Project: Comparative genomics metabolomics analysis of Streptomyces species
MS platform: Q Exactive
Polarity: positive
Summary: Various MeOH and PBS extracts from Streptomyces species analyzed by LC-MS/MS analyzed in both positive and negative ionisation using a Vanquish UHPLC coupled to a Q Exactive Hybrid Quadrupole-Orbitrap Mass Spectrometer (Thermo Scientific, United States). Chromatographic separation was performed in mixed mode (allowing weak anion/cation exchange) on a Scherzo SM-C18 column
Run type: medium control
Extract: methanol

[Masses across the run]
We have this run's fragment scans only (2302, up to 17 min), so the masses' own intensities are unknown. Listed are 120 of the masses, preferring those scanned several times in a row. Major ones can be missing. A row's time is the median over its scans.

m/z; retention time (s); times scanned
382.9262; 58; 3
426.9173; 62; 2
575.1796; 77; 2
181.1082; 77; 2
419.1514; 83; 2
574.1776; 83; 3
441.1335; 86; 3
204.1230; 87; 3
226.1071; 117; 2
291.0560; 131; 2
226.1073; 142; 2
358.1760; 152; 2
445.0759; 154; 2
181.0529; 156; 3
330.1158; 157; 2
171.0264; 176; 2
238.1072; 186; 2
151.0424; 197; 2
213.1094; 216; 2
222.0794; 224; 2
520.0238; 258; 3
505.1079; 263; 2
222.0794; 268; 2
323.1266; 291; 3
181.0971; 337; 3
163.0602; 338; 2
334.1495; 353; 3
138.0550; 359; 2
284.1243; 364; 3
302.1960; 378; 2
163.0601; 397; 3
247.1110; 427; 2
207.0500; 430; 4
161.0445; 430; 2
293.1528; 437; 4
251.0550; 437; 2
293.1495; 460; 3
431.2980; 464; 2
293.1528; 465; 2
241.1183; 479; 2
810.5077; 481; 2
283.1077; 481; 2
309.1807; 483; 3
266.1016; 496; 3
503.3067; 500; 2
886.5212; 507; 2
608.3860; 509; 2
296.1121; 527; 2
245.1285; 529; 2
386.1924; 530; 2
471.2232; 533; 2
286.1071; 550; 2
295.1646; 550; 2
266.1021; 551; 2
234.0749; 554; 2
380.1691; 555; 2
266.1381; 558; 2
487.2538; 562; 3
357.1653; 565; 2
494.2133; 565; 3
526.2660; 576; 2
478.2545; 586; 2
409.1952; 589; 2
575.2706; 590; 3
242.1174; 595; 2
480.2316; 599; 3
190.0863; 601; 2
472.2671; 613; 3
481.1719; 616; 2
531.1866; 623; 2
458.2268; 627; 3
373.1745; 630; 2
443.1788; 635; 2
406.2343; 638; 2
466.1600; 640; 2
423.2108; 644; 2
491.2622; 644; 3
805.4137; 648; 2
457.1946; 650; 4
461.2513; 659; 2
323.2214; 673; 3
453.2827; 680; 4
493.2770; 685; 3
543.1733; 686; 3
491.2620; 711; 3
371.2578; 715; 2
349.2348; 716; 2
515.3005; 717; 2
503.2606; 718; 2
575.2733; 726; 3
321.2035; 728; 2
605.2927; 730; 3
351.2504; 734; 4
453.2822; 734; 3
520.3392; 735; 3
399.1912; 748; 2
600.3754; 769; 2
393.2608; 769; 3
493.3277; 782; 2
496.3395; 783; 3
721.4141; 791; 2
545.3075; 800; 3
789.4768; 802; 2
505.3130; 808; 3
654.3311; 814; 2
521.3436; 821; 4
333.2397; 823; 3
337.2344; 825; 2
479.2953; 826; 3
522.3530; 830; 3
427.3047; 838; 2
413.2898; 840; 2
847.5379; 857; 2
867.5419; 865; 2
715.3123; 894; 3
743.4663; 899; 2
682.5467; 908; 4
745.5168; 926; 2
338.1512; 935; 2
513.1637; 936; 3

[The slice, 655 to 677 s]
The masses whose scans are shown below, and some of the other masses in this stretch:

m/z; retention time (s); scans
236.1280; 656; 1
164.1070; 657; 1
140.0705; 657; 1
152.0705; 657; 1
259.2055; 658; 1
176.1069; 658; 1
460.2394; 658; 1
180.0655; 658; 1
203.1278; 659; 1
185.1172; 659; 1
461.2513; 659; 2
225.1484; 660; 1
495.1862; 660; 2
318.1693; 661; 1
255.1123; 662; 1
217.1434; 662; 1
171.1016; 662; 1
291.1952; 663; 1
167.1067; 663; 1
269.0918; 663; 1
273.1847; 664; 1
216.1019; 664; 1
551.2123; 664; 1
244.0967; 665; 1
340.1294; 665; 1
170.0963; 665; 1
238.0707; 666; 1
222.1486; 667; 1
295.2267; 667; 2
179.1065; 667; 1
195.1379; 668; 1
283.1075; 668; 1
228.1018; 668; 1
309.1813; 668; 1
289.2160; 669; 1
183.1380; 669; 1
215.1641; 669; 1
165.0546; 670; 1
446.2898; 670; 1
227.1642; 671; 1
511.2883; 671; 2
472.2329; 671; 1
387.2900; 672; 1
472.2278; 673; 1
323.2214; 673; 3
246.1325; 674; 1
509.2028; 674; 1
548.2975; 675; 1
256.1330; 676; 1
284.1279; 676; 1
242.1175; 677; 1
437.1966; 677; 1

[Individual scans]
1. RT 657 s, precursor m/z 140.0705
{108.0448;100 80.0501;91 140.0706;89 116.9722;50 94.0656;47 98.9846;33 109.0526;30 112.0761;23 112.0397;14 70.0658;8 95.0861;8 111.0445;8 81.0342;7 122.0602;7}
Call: Ion C7H10NO2+, likely [M+H]+ of C7H9NO2; structure open. Estimated probability 0.84.
Peaks: 70.0658: C4H8N+ loss of C3H2O2; 80.0501: C5H6N+ loss of C2H4O2; 81.0342: C5H5O+ loss of C2H5NO; 94.0656: C6H8N+ loss of CH2O2; 108.0448: C6H6NO+ loss of CH4O; 109.0526: C6H7NO+•; 111.0445: C6H7O2+ loss of CH3N; 112.0397: C5H6NO2+ loss of C2H4; 112.0761: C6H10NO+ loss of CO; 122.0602: C7H8NO+ loss of H2O; 140.0706: C7H10NO2+ (precursor)

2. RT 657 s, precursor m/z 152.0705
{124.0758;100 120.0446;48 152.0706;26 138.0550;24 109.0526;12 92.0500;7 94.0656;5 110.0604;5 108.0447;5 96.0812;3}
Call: Composition C8H10NO2+; not identified further. Estimated probability 1.00.
Peaks: 92.0500: C6H6N+ loss of C2H4O2; 94.0656: C6H8N+ loss of C2H2O2; 108.0447: C6H6NO+ loss of C2H4O; 109.0526: C6H7NO+•; 110.0604: C6H8NO+ loss of C2H2O; 120.0446: C7H6NO+ loss of CH4O; 124.0758: C7H10NO+ loss of CO; 138.0550: C7H8NO2+ loss of CH2; 152.0706: C8H10NO2+ (precursor)

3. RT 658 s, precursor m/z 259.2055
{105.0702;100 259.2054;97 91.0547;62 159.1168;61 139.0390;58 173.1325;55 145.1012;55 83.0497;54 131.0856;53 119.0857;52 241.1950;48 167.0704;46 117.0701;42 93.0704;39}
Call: Neutral losses: H2O to 241.1950. By mass alone: 173.1325 C13H17+, 159.1168 C12H15+, 145.1012 C11H13+, 131.0856 C10H11+, 119.0857 C9H11+, 117.0701 C9H9+, 105.0702 C8H9+, 93.0704 C7H9+, 91.0547 C7H7+, 83.0497 C5H7O+. Often a marker: 91.0547 (benzyl or tropylium); isomers are possible.

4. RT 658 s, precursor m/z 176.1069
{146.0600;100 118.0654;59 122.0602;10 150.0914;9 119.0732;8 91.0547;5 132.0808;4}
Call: Composition C11H14NO+; not identified further. Estimated probability 0.99.
Peaks: 91.0547: C7H7+ loss of C4H7NO; 118.0654: C8H8N+ loss of C3H6O; 122.0602: C7H8NO+ loss of C4H6; 132.0808: C9H10N+ loss of C2H4O; 146.0600: C9H8NO+ loss of C2H6; 150.0914: C9H12NO+ loss of C2H2

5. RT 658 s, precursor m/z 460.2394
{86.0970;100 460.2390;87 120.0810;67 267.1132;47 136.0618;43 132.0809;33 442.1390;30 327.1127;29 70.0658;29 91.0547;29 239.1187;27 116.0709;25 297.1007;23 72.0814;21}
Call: Tentative composition C19H34N5O8+. This spectrum alone may not be enough to confirm it. Estimated probability 0.60.
Peaks: 70.0658: C4H8N+; 72.0814: C4H10N+; 86.0970: C5H12N+; 91.0547: C7H7+; 116.0709: C5H10NO2+; 120.0810: C8H10N+; 132.0809: C9H10N+; 136.0618: C5H6N5+; 239.1187: C15H15N2O+; 267.1132: C16H15N2O2+; 297.1007: C17H15NO4+•; 460.2390: C19H34N5O8+ (precursor)

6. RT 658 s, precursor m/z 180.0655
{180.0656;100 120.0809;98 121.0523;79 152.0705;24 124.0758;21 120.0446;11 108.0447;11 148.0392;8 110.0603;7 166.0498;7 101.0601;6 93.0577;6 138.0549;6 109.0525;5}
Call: Composition C9H10NO3+; not identified further. Estimated probability 0.96.
Peaks: 108.0447: C6H6NO+ loss of C3H4O2; 110.0603: C6H8NO+ loss of C3H2O2; 120.0446: C7H6NO+ loss of C2H4O2; 121.0523: C7H7NO+•; 124.0758: C7H10NO+ loss of C2O2; 138.0549: C7H8NO2+ loss of C2H2O; 148.0392: C8H6NO2+ loss of CH4O; 152.0705: C8H10NO2+ loss of CO; 166.0498: C8H8NO3+ loss of CH2; 180.0656: C9H10NO3+ (precursor)

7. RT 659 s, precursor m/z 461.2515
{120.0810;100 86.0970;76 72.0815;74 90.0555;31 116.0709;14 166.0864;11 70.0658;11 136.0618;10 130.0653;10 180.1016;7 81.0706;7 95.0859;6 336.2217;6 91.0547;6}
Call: By mass alone: 136.0618 C5H6N5+, 130.0653 C9H8N+, 120.0810 C8H10N+, 116.0709 C5H10NO2+, 95.0859 C7H11+, 91.0547 C7H7+, 90.0555 C3H8NO2+, 86.0970 C5H12N+. Often a marker: 120.0810 (phenylalanine immonium), 86.0970 (leucine or isoleucine immonium); isomers are possible.

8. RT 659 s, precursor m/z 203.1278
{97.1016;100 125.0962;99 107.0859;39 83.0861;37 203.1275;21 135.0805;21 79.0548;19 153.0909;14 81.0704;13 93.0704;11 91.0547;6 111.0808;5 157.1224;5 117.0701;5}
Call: Composition C10H19O4+; not identified further. May be an in-source fragment. Estimated probability 1.00.
Peaks: 79.0548: C6H7+; 81.0704: C6H9+ loss of C4H10O4; 83.0861: C6H11+ loss of C4H8O4; 91.0547: C7H7+; 93.0704: C7H9+; 97.1016: C7H13+ loss of C3H6O4; 107.0859: C8H11+; 111.0808: C7H11O+ loss of C3H8O3; 117.0701: C9H9+; 125.0962: C8H13O+ loss of C2H6O3; 135.0805: C9H11O+; 153.0909: C9H13O2+; 157.1224: C9H17O2+ loss of CH2O2; 203.1275: C10H19O4+ (precursor)

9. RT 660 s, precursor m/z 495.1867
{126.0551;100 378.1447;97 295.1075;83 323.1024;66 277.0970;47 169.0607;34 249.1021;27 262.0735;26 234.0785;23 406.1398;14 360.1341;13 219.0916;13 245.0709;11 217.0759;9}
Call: By mass alone: 169.0607 C7H9N2O3+, 126.0551 C6H8NO2+. Formula candidates: C25H27N4O7+, score 0.18.

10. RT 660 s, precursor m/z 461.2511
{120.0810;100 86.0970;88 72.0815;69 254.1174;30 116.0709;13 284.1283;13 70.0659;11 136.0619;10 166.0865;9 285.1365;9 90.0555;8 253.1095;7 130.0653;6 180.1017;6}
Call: By mass alone: 136.0619 C5H6N5+, 130.0653 C9H8N+, 120.0810 C8H10N+, 116.0709 C5H10NO2+, 90.0555 C3H8NO2+, 86.0970 C5H12N+. Often a marker: 120.0810 (phenylalanine immonium), 86.0970 (leucine or isoleucine immonium); isomers are possible.

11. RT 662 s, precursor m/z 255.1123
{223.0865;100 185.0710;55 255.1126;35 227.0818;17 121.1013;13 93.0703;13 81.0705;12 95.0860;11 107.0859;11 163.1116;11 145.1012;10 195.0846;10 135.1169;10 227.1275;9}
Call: Neutral losses: C2H4 to 227.0818, CH4O to 223.0865. By mass alone: 145.1012 C11H13+, 135.1169 C10H15+, 121.1013 C9H13+, 107.0859 C8H11+, 95.0860 C7H11+, 93.0703 C7H9+, 81.0705 C6H9+. Formula candidates: C15H15N2O2+, score 0.39.

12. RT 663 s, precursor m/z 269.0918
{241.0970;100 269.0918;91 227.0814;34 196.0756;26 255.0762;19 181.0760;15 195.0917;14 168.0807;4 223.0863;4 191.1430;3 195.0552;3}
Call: Composition C15H13N2O3+; not identified further. Estimated probability 1.00.
Peaks: 168.0807: C12H10N+ loss of C3H3NO3; 181.0760: C12H9N2+ loss of C3H4O3; 195.0917: C13H11N2+ loss of C2H2O3; 196.0756: C13H10NO+ loss of C2H3NO2; 227.0814: C13H11N2O2+ loss of C2H2O; 241.0970: C14H13N2O2+ loss of CO; 255.0762: C14H11N2O3+ loss of CH2; 269.0918: C15H13N2O3+ (precursor)

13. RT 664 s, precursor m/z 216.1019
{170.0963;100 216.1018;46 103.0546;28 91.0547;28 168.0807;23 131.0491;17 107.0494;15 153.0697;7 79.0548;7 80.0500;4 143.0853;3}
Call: Putatively 3-phenyl-2-pyrrolylpropanoic acid (C13H13NO2, [M+H]+): O=C(O)C(Cc1ccccc1)n1cccc1. Belongs to Phenylpropanoids and polyketides / Phenylpropanoic acids.
Peaks: 79.0548: C6H7+ (piece *c1ccccc1); 80.0500: C5H6N+ loss of C8H8O2; 91.0547: C7H7+ benzyl/tropylium; 103.0546: C8H7+ loss of C5H7NO2; 107.0494: C7H7O+ loss of C6H7NO; 131.0491: C9H7O+ loss of C4H7NO; 143.0853: C11H11+ loss of C2H3NO2; 153.0697: C12H9+ loss of CH5NO2; 168.0807: C12H10N+ loss of CH4O2; 170.0963: C12H12N+ loss of CH2O2; 216.1018: C13H14NO2+ (precursor)

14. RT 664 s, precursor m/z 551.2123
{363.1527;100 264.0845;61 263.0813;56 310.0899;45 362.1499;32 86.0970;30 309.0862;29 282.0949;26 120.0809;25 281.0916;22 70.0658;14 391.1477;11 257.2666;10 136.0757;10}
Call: By mass alone: 136.0757 C8H10NO+, 120.0809 C8H10N+, 86.0970 C5H12N+. Often a marker: 120.0809 (phenylalanine immonium), 86.0970 (leucine or isoleucine immonium); isomers are possible.

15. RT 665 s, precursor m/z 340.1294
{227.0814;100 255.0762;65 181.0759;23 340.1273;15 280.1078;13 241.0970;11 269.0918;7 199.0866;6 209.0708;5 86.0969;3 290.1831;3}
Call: Ion C18H18N3O4+, likely [M+H]+ of C18H17N3O4; structure open. Estimated probability 1.00. Class: Harmala alkaloids.
Structure candidates for C18H17N3O4 [M+H]+, most likely first: 21% COC(=O)C(C)NC(=O)c1cc2c([nH]c3ccccc32)c(C(C)=O)n1 (in silico); 79% other
Peaks: 181.0759: C12H9N2+ loss of C6H9NO4; 199.0866: C12H11N2O+ loss of C6H7NO3; 209.0708: C13H9N2O+ loss of C5H9NO3; 227.0814: C13H11N2O2+ loss of C5H7NO2; 241.0970: C14H13N2O2+ loss of C4H5NO2; 255.0762: C14H11N2O3+ loss of C4H7NO; 269.0918: C15H13N2O3+ loss of C3H5NO; 280.1078: C16H14N3O2+ loss of C2H4O2; 340.1273: C18H18N3O4+ (precursor)

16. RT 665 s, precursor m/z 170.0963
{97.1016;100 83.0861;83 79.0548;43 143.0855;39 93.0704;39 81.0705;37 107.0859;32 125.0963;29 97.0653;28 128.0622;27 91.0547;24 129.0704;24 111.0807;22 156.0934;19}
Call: Tentative composition C12H12N+. May be an in-source fragment.

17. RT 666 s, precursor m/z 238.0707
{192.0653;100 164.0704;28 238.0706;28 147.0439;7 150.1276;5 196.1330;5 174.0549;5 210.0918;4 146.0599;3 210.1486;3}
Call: Composition C11H12NO5+; not identified further. Estimated probability 1.00. Class: Carboxylic acids and derivatives.
Structure candidates, most likely first: 22% O=C(CN1C(=O)CCC1C(=O)O)c1ccco1 as [M+H]+; 11% 2-[[2-(furan-2-yl)-2-oxoethyl]amino]pentanedioic acid, O=C(O)CCC(NCC(=O)c1ccco1)C(=O)O as [M+H-H2O]+; 67% other
Peaks: 147.0439: C9H7O2+ loss of C2H5NO3; 164.0704: C9H10NO2+ loss of C2H2O3; 174.0549: C10H8NO2+ loss of CH2O2 + H2O; 192.0653: C10H10NO3+ loss of CH2O2; 238.0706: C11H12NO5+ (precursor)

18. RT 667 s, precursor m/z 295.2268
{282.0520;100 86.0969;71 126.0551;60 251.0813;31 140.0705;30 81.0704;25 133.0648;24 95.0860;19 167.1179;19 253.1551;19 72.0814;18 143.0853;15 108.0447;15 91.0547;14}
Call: By mass alone: 95.0860 C7H11+, 91.0547 C7H7+, 86.0969 C5H12N+, 81.0704 C6H9+. Often a marker: 86.0969 (leucine or isoleucine immonium); isomers are possible.

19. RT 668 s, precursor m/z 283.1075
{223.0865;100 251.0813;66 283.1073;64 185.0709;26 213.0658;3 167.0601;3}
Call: Ion C16H15N2O3+, likely [M+H]+ of C16H14N2O3; structure open. Estimated probability 1.00.
Structure candidates for C16H14N2O3 [M+H]+, most likely first: 12% COC(=O)CCC(=O)c1nccc2c1[nH]c1ccccc12 (in silico); 88% other
Peaks: 185.0709: C11H9N2O+ loss of C5H6O2; 223.0865: C14H11N2O+ loss of C2H4O2; 251.0813: C15H11N2O2+ loss of CH4O; 283.1073: C16H15N2O3+ (precursor)

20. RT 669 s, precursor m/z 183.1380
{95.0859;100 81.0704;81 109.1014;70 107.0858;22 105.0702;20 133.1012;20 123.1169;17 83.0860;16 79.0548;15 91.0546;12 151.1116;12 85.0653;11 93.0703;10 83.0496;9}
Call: Level 3: related to the [M+H-H2O]+ ion of 3-hydroxy-4-decenoic acid, CCCCCC=CC(O)CC(=O)O, with +CH2 (+14.0157 Da). 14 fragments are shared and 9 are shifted. That gives C11H19O2+. Most simply one more CH2 (methylated form or homolog), position undetermined. The formula is firmer than the structure.
Peaks: 79.0548: C6H7+ loss of C5H12O2; 81.0704: C6H9+ loss of C5H10O2; 83.0496: C5H7O+ loss of C6H12O; 83.0860: C6H11+ loss of C5H8O2; 85.0653: C5H9O+ loss of C6H10O; 91.0546: C7H7+; 93.0703: C7H9+ loss of C4H10O2; 95.0859: C7H11+ loss of C4H8O2; 105.0702: C8H9+; 107.0858: C8H11+ loss of C3H8O2; 109.1014: C8H13+ loss of C3H6O2; 123.1169: C9H15+ loss of C2H4O2; 133.1012: C10H13+; 151.1116: C10H15O+ loss of CH4O

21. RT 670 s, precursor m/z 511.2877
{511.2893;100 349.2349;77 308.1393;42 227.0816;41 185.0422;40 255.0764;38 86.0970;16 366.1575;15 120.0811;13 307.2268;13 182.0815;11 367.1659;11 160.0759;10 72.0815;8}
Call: Neutral losses: C6H10O5 to 349.2349. By mass alone: 120.0811 C8H10N+, 86.0970 C5H12N+. Often a marker: 120.0811 (phenylalanine immonium); isomers are possible.

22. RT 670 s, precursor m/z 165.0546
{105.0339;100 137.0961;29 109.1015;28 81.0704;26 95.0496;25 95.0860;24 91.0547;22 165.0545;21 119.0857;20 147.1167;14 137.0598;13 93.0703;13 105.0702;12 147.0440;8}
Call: Composition C9H9O3+; not identified further. Estimated probability 1.00.
Peaks: 81.0704: C6H9+ loss of C3O3; 91.0547: C7H7+ loss of C2H2O3; 93.0703: C7H9+ loss of C2O3; 95.0496: C6H7O+ loss of C3H2O2; 105.0339: C7H5O+ loss of C2H4O2; 137.0598: C8H9O2+ loss of CO; 147.0440: C9H7O2+ loss of H2O; 165.0545: C9H9O3+ (precursor)

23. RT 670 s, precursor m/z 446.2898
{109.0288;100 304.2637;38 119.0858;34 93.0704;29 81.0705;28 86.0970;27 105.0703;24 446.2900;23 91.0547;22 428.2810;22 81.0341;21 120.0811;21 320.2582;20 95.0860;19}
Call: Tentative composition C26H40NO5+. Estimated probability 0.88.
Peaks: 81.0341: C5H5O+; 81.0705: C6H9+; 86.0970: C5H12N+; 91.0547: C7H7+; 93.0704: C7H9+; 95.0860: C7H11+; 105.0703: C8H9+; 109.0288: C6H5O2+; 119.0858: C9H11+; 120.0811: C8H10N+; 304.2637: C20H34NO+ loss of C6H6O4; 320.2582: C20H34NO2+ loss of C6H6O3; 428.2810: C26H38NO4+ loss of H2O; 446.2900: C26H40NO5+ (precursor)

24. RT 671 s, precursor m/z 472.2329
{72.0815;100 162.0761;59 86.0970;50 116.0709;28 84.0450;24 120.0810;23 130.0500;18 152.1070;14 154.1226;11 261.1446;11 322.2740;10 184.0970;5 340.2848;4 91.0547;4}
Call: By mass alone: 162.0761 C6H12NO4+, 154.1226 C9H16NO+, 152.1070 C9H14NO+, 130.0500 C5H8NO3+, 120.0810 C8H10N+, 116.0709 C5H10NO2+, 86.0970 C5H12N+, 84.0450 C4H6NO+. Often a marker: 120.0810 (phenylalanine immonium), 86.0970 (leucine or isoleucine immonium), 84.0450 (glutamate or glutamine fragment); isomers are possible.

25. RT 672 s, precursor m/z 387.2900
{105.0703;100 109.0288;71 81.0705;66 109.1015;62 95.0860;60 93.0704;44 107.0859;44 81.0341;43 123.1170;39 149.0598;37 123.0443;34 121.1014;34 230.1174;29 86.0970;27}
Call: By mass alone: 123.1170 C9H15+, 123.0443 C7H7O2+, 121.1014 C9H13+, 109.1015 C8H13+, 109.0288 C6H5O2+, 107.0859 C8H11+, 105.0703 C8H9+, 95.0860 C7H11+, 93.0704 C7H9+, 86.0970 C5H12N+, 81.0705 C6H9+, 81.0341 C5H5O+. Often a marker: 86.0970 (leucine or isoleucine immonium); isomers are possible.

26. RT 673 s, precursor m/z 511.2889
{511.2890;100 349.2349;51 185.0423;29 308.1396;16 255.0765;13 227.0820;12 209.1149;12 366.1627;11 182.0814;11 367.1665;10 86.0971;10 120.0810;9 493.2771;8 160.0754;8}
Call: By mass alone: 120.0810 C8H10N+, 86.0971 C5H12N+. Often a marker: 120.0810 (phenylalanine immonium), 86.0971 (leucine or isoleucine immonium); isomers are possible.

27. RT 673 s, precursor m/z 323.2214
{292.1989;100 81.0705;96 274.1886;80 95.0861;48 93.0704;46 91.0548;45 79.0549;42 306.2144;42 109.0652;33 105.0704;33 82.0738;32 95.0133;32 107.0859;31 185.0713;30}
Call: Ion C19H31O4+, likely [M+H]+ of C19H30O4; structure open. Estimated probability 0.80.
Peaks: 79.0549: C6H7+; 81.0705: C6H9+; 91.0548: C7H7+; 93.0704: C7H9+; 95.0133: C5H3O2+; 95.0861: C7H11+; 105.0704: C8H9+; 107.0859: C8H11+; 109.0652: C7H9O+

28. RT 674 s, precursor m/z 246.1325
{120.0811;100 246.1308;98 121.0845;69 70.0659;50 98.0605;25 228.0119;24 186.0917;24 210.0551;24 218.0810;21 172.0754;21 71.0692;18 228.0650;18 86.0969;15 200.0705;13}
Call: By mass alone: 120.0811 C8H10N+, 98.0605 C5H8NO+, 86.0969 C5H12N+. Often a marker: 120.0811 (phenylalanine immonium), 86.0969 (leucine or isoleucine immonium); isomers are possible.

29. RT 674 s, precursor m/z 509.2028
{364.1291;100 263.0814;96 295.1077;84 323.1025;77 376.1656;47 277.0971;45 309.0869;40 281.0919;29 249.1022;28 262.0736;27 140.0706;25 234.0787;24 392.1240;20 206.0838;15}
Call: Ion C26H29N4O7+, likely [M+H]+ of C26H28N4O7; structure open. Estimated probability 0.83.
Peaks: 140.0706: C7H10NO2+; 206.0838: C14H10N2+•; 234.0787: C15H10N2O+•; 249.1022: C16H13N2O+; 262.0736: C16H10N2O2+•; 263.0814: C16H11N2O2+; 277.0971: C17H13N2O2+; 281.0919: C16H13N2O3+; 295.1077: C17H15N2O3+; 309.0869: C17H13N2O4+; 323.1025: C18H15N2O4+ loss of C8H14N2O3; 364.1291: C20H18N3O4+ loss of C6H11NO3; 376.1656: C22H22N3O3+ loss of C4H7NO4; 392.1240: C21H18N3O5+ loss of C5H11NO2

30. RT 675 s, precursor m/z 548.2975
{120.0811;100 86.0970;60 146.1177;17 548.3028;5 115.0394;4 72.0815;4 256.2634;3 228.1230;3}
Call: By mass alone: 146.1177 C7H16NO2+, 120.0811 C8H10N+, 86.0970 C5H12N+. Often a marker: 120.0811 (phenylalanine immonium), 86.0970 (leucine or isoleucine immonium); isomers are possible. Formula candidates: C26H47NO9P+, score 0.49.

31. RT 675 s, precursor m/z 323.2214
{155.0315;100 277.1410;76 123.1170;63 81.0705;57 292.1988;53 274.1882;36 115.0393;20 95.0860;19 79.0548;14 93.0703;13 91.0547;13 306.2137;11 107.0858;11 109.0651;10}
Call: Composition C19H31O4+; not identified further. This scan alone may not settle the call. Much of the strong signal is not assigned to this ion.

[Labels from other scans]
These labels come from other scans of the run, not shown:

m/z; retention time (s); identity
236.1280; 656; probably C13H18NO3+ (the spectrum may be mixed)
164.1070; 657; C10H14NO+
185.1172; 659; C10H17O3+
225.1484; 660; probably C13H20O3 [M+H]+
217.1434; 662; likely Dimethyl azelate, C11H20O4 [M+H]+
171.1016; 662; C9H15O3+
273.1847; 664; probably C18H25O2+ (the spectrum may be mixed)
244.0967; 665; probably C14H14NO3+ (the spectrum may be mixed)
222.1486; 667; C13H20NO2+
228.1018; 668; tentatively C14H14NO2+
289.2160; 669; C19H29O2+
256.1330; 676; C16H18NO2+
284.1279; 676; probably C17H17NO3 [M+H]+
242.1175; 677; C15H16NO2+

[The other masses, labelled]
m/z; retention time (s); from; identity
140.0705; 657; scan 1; probably C7H9NO2 [M+H]+
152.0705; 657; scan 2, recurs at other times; C8H10NO2+ (perhaps background, or a peak's tail)
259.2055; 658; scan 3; no label
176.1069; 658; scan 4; C11H14NO+
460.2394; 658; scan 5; tentatively C19H34N5O8+
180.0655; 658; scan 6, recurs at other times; C9H10NO3+ (perhaps background, or a peak's tail)
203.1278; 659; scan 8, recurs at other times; C10H19O4+ (perhaps background, or a peak's tail)
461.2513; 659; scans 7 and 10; no label
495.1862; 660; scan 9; no label
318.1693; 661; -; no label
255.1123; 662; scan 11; no label
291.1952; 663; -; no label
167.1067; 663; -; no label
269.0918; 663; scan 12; C15H13N2O3+
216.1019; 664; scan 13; putatively 3-phenyl-2-pyrrolylpropanoic acid, C13H13NO2 [M+H]+
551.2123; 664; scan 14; no label
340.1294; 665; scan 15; probably C18H17N3O4 [M+H]+
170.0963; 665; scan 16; tentatively C12H12N+
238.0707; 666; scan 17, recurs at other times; C11H12NO5+ (perhaps background, or a peak's tail)
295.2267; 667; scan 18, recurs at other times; no label (perhaps background, or a peak's tail)
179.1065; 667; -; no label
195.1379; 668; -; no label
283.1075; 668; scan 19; probably C16H14N2O3 [M+H]+
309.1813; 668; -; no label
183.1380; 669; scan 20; C11H19O2+
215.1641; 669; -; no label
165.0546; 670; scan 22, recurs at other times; C9H9O3+ (perhaps background, or a peak's tail)
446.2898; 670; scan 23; tentatively C26H40NO5+
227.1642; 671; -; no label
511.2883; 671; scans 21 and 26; no label
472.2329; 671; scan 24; no label
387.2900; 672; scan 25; no label
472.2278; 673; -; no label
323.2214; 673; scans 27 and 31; probably C19H30O4 [M+H]+
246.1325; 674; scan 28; no label
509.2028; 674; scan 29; probably C26H28N4O7 [M+H]+
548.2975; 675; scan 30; no label
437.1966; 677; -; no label